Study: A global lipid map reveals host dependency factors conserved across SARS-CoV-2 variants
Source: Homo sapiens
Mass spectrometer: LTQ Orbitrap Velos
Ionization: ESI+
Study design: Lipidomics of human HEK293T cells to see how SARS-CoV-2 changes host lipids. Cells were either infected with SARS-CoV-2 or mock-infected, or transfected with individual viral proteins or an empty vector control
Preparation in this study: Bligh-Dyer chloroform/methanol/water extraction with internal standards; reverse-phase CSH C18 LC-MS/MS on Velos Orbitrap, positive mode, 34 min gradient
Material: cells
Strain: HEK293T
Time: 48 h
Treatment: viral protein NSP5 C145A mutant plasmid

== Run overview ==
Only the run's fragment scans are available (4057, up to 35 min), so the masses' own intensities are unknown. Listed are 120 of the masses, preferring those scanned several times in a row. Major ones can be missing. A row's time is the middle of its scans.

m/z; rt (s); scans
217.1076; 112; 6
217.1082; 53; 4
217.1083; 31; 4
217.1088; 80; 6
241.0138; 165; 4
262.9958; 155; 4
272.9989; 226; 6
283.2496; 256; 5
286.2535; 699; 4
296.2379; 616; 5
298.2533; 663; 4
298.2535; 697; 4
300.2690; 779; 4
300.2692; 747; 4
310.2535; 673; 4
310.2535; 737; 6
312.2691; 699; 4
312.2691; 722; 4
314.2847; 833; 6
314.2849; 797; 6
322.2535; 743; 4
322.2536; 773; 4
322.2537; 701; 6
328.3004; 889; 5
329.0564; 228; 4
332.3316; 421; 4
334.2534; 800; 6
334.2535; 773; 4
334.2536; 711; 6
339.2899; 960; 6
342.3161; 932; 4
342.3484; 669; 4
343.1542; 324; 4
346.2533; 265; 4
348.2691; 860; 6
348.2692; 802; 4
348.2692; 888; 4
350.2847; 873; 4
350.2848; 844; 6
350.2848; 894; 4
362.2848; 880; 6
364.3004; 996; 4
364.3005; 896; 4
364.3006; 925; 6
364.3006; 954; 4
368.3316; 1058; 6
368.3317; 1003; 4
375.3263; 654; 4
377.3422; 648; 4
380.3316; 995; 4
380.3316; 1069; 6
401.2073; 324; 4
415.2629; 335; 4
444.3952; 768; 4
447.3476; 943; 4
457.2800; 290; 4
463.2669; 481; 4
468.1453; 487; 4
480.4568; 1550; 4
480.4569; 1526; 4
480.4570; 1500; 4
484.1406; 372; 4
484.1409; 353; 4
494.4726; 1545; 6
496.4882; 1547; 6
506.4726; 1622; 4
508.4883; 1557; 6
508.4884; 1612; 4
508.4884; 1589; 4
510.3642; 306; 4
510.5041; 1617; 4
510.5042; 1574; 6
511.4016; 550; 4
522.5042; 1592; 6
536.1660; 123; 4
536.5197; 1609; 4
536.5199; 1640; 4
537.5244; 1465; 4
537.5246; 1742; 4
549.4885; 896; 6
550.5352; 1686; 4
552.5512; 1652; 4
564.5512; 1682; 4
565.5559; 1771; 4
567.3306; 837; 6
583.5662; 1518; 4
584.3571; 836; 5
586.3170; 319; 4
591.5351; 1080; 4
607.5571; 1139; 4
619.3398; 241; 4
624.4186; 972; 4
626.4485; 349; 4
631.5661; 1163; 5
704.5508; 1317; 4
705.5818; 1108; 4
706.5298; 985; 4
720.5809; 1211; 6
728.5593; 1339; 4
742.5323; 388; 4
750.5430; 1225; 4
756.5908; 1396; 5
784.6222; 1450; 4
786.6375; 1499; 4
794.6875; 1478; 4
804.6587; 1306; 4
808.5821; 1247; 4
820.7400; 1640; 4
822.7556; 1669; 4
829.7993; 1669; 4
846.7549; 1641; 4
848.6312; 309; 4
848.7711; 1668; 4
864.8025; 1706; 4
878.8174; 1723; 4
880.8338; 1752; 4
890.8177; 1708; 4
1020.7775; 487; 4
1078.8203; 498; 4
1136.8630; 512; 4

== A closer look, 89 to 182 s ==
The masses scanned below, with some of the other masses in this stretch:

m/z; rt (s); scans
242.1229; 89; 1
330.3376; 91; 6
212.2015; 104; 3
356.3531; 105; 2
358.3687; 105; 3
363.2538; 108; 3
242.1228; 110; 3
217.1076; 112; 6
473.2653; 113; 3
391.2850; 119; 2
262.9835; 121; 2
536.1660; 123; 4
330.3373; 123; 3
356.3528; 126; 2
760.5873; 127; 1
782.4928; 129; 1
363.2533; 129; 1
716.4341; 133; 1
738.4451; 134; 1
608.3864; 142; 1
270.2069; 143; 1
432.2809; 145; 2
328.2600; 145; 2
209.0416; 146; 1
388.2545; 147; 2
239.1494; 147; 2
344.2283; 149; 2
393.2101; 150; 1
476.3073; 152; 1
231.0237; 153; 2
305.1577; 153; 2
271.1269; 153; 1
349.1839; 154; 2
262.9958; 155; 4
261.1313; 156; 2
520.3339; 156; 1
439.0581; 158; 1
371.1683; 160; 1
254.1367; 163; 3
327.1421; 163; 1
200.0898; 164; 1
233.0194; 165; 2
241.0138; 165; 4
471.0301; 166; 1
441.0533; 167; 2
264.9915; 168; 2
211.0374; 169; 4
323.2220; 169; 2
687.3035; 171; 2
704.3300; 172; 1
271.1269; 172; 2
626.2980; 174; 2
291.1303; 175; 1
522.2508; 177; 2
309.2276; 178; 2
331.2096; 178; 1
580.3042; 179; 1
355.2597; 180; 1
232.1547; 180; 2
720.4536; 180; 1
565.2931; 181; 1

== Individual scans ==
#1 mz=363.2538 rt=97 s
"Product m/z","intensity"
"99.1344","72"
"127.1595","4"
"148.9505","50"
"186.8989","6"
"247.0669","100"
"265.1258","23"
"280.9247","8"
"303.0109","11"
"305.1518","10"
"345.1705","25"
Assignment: Ion formula C22H35O4+; adduct and structure open. A better scan would help confirm this. Much of the strong signal is not assigned to this ion.

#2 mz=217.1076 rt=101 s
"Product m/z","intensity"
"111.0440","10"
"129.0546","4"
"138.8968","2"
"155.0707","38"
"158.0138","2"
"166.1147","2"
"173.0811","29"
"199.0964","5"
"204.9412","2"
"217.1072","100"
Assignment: Tentative composition C10H17O5+. This spectrum alone may not be enough to confirm it.
Candidates, with the chance of each: bis(2-hydroxyethyl) hexanedioate, O=C(CCCCC(=O)OCCO)OCCO as [M+H-H2O]+: 7%; Lactone G (AA-DEG), O=C1CCCCC(=O)OCCOCCO1 as [M+H]+: 7%; 6-[2-(2-hydroxyethoxy)ethoxy]-6-oxohexanoic acid, O=C(O)CCCCC(=O)OCCOCCO as [M+H-H2O]+: 5%; something else: 81%
Fragment ions: 111.0440 = C6H7O2+ loss of C4H10O3; 129.0546 = C6H9O3+ loss of C4H8O2; 155.0707 = C8H11O3+ loss of C2H6O2; 173.0811 = C8H13O4+ loss of C2H4O; 199.0964 = C10H15O4+ loss of H2O; 217.1072 = C10H17O5+ precursor

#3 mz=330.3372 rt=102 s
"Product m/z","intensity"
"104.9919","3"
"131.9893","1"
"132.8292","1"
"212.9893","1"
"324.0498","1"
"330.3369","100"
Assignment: Tentative composition C20H44NO2+.

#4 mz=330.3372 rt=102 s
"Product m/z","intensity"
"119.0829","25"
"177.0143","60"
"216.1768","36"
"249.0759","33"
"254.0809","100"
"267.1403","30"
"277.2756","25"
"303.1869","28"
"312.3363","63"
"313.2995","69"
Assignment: Tentative composition C20H44NO2+. Much of the strong signal is not assigned to this ion.

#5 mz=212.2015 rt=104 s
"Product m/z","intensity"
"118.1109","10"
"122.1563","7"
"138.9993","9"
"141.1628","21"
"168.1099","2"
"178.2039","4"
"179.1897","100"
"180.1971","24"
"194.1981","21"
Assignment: Tentative composition C13H26NO+. Much of the strong signal is not assigned to this ion.

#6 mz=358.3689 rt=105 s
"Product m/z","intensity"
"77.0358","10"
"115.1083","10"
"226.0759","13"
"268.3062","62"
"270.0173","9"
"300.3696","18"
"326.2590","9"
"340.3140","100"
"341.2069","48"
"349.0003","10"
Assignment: Tentative composition C22H48NO2+. A better scan would help confirm this. Much of the strong signal is not assigned to this ion.

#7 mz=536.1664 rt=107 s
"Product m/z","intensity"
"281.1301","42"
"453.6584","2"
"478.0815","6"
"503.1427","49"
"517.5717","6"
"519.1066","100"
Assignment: Reads as siloxane background ion. A better scan would help confirm this.

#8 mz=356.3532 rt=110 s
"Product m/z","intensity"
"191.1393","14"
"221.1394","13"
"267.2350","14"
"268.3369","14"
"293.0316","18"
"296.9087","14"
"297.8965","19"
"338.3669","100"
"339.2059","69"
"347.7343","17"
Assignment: Tentative composition C22H46NO2+. Much of the strong signal is not assigned to this ion.

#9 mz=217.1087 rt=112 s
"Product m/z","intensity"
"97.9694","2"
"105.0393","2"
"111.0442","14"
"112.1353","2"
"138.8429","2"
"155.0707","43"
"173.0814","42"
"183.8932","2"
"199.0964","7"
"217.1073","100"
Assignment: Small ions: 155.0707 C8H11O3+, 111.0442 C6H7O2+.

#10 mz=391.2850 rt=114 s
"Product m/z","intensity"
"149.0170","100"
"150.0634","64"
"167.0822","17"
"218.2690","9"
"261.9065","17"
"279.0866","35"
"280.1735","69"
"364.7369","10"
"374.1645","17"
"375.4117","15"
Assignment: Tentative composition C24H39O4+. A better scan would help confirm this. Much of the strong signal is not assigned to this ion.

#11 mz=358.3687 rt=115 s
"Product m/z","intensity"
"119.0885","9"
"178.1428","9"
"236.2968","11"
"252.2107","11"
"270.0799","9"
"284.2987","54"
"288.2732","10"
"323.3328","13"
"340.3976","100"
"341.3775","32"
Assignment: Tentative composition C22H48NO2+. Much of the strong signal is not assigned to this ion.

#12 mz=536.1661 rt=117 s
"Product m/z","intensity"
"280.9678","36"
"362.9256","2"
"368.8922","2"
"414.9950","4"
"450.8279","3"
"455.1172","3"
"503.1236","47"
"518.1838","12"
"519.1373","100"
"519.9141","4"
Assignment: Reads as siloxane background ion. A better scan would help confirm this.

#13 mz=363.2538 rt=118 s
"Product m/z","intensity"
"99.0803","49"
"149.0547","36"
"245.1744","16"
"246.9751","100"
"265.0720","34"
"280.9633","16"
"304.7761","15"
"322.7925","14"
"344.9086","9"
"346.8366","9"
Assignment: Tentative composition C22H35O4+. A better scan would help confirm this. Much of the strong signal is not assigned to this ion.

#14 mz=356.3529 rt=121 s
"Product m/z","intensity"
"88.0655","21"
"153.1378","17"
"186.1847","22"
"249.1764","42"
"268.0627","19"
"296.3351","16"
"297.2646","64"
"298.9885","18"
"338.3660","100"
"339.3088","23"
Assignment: Tentative composition C22H46NO2+. Much of the strong signal is not assigned to this ion.

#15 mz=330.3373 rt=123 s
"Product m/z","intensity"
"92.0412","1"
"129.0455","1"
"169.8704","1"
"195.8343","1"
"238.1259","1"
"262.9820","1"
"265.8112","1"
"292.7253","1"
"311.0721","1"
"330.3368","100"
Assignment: Tentative composition C20H44NO2+. A better scan would help confirm this.

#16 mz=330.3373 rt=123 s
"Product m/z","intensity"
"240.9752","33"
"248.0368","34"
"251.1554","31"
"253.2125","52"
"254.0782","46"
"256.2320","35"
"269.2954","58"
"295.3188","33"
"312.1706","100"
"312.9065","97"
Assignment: Tentative composition C20H44NO2+. Much of the strong signal is not assigned to this ion.

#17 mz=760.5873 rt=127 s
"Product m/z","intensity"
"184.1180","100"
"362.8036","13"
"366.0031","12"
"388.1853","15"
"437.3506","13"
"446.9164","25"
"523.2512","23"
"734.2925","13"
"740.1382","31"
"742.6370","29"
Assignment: Tentative composition C42H83NO8P+. A better scan would help confirm this. Much of the strong signal is not assigned to this ion.

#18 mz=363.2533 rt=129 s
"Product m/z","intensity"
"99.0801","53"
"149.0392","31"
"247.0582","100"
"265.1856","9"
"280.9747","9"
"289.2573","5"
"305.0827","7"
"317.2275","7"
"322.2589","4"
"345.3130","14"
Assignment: Ion C22H35O4+, likely [M+H]+ of C22H34O4; structure open. Much of the strong signal is not assigned to this ion.

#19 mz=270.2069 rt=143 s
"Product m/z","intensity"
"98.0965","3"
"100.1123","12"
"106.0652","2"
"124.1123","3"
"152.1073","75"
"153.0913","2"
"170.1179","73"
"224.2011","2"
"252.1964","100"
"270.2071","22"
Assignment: Ion C15H28NO3+, likely [M+H]+ of C15H27NO3; structure open.
Fragment ions: 100.1123 = C6H14N+ loss of C9H14O3; 152.1073 = C9H14NO+ loss of C6H14O2; 170.1179 = C9H16NO2+ loss of C6H12O; 252.1964 = C15H26NO2+ loss of H2O; 270.2071 = C15H28NO3+ precursor

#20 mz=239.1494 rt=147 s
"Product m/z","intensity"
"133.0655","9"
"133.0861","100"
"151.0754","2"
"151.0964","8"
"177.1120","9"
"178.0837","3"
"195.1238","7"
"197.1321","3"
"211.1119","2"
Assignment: pentaethylene glycol, OCCOCCOCCOCCOCCO; C10H22O6, [M+H]+. No standard was run. Class: Organooxygen compounds.
Candidates for C10H22O6 [M+H]+, with the chance of each: pentaethylene glycol, OCCOCCOCCOCCOCCO: 92%; something else: 8%
Fragment ions: 133.0861 = C6H13O3+ (*CCOCCOCCO); 151.0964 = C6H15O4+ (*OCCOCCOCCO); 177.1120 = C8H17O4+ (*CCOCCOCCOCCO); 195.1238 = C8H19O5+ loss of C2H4O

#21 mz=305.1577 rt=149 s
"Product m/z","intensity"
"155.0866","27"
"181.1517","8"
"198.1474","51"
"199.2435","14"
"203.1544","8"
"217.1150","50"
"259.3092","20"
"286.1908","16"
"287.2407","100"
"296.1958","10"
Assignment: Ion formula C12H26NaO7+; adduct and structure open. Another ion of the same compound would help confirm this. Much of the strong signal is not assigned to this ion.

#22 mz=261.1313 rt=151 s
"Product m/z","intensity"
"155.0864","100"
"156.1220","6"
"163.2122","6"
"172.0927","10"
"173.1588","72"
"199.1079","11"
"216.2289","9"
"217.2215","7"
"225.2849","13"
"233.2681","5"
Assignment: Tentative composition C10H22NaO6+. A better scan would help confirm this. Much of the strong signal is not assigned to this ion.

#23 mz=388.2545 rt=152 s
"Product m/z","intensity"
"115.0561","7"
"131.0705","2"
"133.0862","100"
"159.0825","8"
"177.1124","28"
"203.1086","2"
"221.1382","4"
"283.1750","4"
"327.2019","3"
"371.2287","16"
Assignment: Octaethylene glycol, OCCOCCOCCOCCOCCOCCOCCOCCO; C16H34O9, [M+NH4]+. No standard was run. Class: Organooxygen compounds.
Candidates for C16H34O9 [M+NH4]+, with the chance of each: Octaethylene glycol, OCCOCCOCCOCCOCCOCCOCCOCCO: 90%; something else: 10%
Fragment ions: 133.0862 = C6H13O3+ (*CCOCCOCCO); 177.1124 = C8H17O4+ (*CCOCCOCCOCCO); 371.2287 = C16H35O9+ loss of NH3

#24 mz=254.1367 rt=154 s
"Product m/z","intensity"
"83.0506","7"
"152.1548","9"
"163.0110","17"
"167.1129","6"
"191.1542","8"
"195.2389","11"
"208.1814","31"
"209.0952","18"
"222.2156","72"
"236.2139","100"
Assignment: Tentative composition C11H21NNaO4+. Another ion of the same compound would help confirm this. Much of the strong signal is not assigned to this ion.

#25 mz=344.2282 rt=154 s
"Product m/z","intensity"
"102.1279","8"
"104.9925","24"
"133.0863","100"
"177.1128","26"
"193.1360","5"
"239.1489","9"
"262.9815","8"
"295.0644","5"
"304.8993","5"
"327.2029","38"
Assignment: heptaethylene glycol, OCCOCCOCCOCCOCCOCCOCCO; C14H30O8, [M+NH4]+. No standard was run. Class: Organooxygen compounds.
Candidates for C14H30O8 [M+NH4]+, with the chance of each: heptaethylene glycol, OCCOCCOCCOCCOCCOCCOCCO: 95%; something else: 5%
Fragment ions: 133.0863 = C6H13O3+ (*CCOCCOCCO); 177.1128 = C8H17O4+ (*CCOCCOCCOCCO); 239.1489 = C10H23O6+ (*OCCOCCOCCOCCOCCO); 327.2029 = C14H31O8+ loss of NH3

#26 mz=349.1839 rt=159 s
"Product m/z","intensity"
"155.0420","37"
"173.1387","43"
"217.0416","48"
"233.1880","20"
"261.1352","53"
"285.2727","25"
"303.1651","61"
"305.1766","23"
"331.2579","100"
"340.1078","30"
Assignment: Ion formula C14H30NaO8+; adduct and structure open. Another ion of the same compound would help confirm this. Much of the strong signal is not assigned to this ion.

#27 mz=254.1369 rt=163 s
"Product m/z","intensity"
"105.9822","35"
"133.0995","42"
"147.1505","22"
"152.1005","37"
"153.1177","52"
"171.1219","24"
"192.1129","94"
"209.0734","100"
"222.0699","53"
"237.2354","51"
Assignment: Tentative composition C11H21NNaO4+. Another ion of the same compound would help confirm this. Much of the strong signal is not assigned to this ion.

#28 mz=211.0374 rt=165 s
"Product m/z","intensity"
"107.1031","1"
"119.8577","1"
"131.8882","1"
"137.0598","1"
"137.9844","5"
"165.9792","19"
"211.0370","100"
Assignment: Reads as inorganic or metal-containing ion.

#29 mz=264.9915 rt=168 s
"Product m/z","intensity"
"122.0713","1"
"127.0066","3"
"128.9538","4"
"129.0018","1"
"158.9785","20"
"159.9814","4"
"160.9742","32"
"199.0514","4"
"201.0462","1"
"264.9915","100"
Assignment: Reads as inorganic or metal-containing ion.

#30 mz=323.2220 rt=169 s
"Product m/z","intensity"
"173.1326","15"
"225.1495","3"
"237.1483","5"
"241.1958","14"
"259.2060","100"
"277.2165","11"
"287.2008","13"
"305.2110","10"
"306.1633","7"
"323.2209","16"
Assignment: Ion formula C19H31O4+; adduct and structure open.
Fragment ions: 173.1326 = C13H17+ loss of C6H14O4; 237.1483 = C14H21O3+ loss of C5H10O; 241.1958 = C18H25+; 259.2060 = C18H27O+ loss of CH2O2 + H2O; 277.2165 = C18H29O2+ loss of CH2O2; 287.2008 = C19H27O2+ loss of 2 H2O; 305.2110 = C19H29O3+ loss of H2O; 323.2209 = C19H31O4+ precursor

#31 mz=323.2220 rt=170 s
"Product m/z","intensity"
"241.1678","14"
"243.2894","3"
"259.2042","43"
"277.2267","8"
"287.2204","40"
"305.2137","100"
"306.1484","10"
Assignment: Ion formula C19H31O4+; adduct and structure open. A better scan would help confirm this.

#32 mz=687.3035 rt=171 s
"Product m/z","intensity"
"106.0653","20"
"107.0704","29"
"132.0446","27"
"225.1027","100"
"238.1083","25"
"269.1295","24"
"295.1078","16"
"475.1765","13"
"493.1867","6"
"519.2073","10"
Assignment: Formula candidates: C37H43N4O9+, score 0.13. Small ions: 107.0704 C4H11O3+, 106.0653 C7H8N+.

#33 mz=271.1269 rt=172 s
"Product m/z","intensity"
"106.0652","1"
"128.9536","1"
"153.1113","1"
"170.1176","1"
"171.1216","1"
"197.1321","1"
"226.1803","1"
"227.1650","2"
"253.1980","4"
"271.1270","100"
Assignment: Small ions: 106.0652 C7H8N+.

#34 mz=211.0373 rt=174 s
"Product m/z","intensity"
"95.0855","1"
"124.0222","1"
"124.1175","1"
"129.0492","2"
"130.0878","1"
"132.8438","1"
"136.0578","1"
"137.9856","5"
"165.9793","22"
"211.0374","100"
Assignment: Mass differences fit C2H7N to 165.9793.

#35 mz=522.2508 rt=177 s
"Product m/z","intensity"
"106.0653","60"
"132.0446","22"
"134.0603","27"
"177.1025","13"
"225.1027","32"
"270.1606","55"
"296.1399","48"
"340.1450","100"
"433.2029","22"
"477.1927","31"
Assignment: Tentative composition C31H32N5O3+.
Fragment ions: 106.0653 = C7H8N+; 132.0446 = C8H6NO+; 134.0603 = C8H8NO+; 177.1025 = C10H13N2O+; 225.1027 = C14H13N2O+; 270.1606 = C16H20N3O+; 296.1399 = C17H18N3O2+; 340.1450 = C22H18N3O+ loss of C9H14N2O2; 433.2029 = C28H25N4O+ loss of C3H7NO2; 477.1927 = C29H25N4O3+ loss of C2H7N

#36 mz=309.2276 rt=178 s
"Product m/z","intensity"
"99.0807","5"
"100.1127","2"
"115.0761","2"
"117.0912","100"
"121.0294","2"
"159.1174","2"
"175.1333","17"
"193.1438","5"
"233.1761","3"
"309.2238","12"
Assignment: Ion C15H33O6+, likely [M+H]+ of C15H32O6; structure open. Class: Organooxygen compounds.
Candidates for C15H32O6 [M+H]+, with the chance of each: PPG (5), CC(O)COC(C)COC(C)COC(C)COC(C)CO: 20%; OCCCOCCCOCCCOCCCOCCCO: 10%; CC(O)COCC(C)OC(C)COCC(C)OC(C)CO: 8%; CC(O)COC(C)COCC(C)OCC(C)OCC(C)O: 5%; CC(O)COCC(C)OCC(C)OCC(C)OCC(C)O (in silico): 3%; something else: 54%
Fragment ions: 99.0807 = C6H11O+; 117.0912 = C6H13O2+ loss of C9H20O4; 175.1333 = C9H19O3+ loss of C6H14O3; 193.1438 = C9H21O4+ loss of C6H12O2

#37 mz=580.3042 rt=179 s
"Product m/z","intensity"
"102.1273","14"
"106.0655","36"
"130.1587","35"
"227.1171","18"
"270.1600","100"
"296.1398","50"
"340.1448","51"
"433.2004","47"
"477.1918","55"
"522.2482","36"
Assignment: Small ions: 130.1587 C8H20N+, 106.0655 C7H8N+, 102.1273 C6H16N+.

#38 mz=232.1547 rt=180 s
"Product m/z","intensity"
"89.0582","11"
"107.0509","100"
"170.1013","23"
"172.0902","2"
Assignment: Tentative composition C11H22NO4+. A better scan would help confirm this. Much of the strong signal is not assigned to this ion.

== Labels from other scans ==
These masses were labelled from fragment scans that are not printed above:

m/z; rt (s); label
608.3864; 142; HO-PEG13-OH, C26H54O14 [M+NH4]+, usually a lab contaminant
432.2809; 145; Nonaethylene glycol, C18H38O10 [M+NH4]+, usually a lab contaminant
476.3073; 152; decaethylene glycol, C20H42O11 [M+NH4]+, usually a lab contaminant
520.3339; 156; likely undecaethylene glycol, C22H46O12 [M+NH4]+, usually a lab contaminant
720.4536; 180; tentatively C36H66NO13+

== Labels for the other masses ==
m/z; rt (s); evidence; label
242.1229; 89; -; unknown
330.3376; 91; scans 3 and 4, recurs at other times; tentatively C20H44NO2+ (perhaps background, or a peak's tail)
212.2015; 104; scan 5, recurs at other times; tentatively C13H26NO+ (the spectrum may be mixed) (perhaps background, or a peak's tail)
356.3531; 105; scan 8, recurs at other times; tentatively C22H46NO2+ (the spectrum may be mixed) (perhaps background, or a peak's tail)
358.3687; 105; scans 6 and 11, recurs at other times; tentatively C22H48NO2+ (the spectrum may be mixed) (perhaps background, or a peak's tail)
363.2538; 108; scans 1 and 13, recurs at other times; probably C22H35O4+ (the spectrum may be mixed) (perhaps background, or a peak's tail)
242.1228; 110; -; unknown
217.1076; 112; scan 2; tentatively C10H17O5+
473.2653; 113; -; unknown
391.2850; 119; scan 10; tentatively C24H39O4+ (the spectrum may be mixed)
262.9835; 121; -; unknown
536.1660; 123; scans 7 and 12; probably a siloxane background ion
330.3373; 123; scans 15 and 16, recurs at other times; tentatively C20H44NO2+ (perhaps background, or a peak's tail)
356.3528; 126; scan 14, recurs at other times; tentatively C22H46NO2+ (the spectrum may be mixed) (perhaps background, or a peak's tail)
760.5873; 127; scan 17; tentatively C42H83NO8P+ (the spectrum may be mixed)
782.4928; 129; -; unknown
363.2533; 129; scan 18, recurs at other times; probably C22H34O4 [M+H]+ (the spectrum may be mixed) (perhaps background, or a peak's tail)
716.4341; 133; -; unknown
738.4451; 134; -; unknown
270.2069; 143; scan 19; probably C15H27NO3 [M+H]+
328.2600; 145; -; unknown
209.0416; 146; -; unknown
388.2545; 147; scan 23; Octaethylene glycol, C16H34O9 [M+NH4]+, usually a lab contaminant
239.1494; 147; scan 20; pentaethylene glycol, C10H22O6 [M+H]+, usually a lab contaminant
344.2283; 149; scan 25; heptaethylene glycol, C14H30O8 [M+NH4]+, usually a lab contaminant
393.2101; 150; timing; probably [M+Na]+ of the molecule that gives 388.2545 (Octaethylene glycol), usually a lab contaminant
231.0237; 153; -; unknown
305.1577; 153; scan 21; probably C12H26NaO7+ (the spectrum may be mixed)
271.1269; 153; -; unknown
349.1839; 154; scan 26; probably C14H30NaO8+ (the spectrum may be mixed)
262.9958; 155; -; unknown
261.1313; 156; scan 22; tentatively C10H22NaO6+ (the spectrum may be mixed)
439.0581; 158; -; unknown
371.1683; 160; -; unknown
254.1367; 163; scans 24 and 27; tentatively C11H21NNaO4+ (the spectrum may be mixed)
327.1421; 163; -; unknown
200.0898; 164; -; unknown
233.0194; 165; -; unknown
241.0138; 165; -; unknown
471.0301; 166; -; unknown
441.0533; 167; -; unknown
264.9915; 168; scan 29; probably an inorganic or metal-containing ion
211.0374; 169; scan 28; probably an inorganic or metal-containing ion
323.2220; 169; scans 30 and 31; C19H31O4+
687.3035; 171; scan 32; unknown
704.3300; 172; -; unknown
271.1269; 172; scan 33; unknown
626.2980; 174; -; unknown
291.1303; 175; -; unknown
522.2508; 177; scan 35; tentatively C31H32N5O3+
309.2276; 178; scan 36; probably C15H32O6 [M+H]+
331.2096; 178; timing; probably [M+Na]+ of the molecule that gives 309.2276 (C15H32O6)
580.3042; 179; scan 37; unknown
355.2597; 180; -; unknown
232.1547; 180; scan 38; tentatively C11H22NO4+ (the spectrum may be mixed)
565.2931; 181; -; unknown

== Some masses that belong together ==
- At 147 s, 2 masses probably come from one molecule, Octaethylene glycol (C16H34O9), usually a lab contaminant: 388.2545 [M+NH4]+ and 393.2101 [M+Na]+.
- At 178 s, 2 masses probably come from one molecule, C15H32O6: 309.2276 [M+H]+ and 331.2096 [M+Na]+.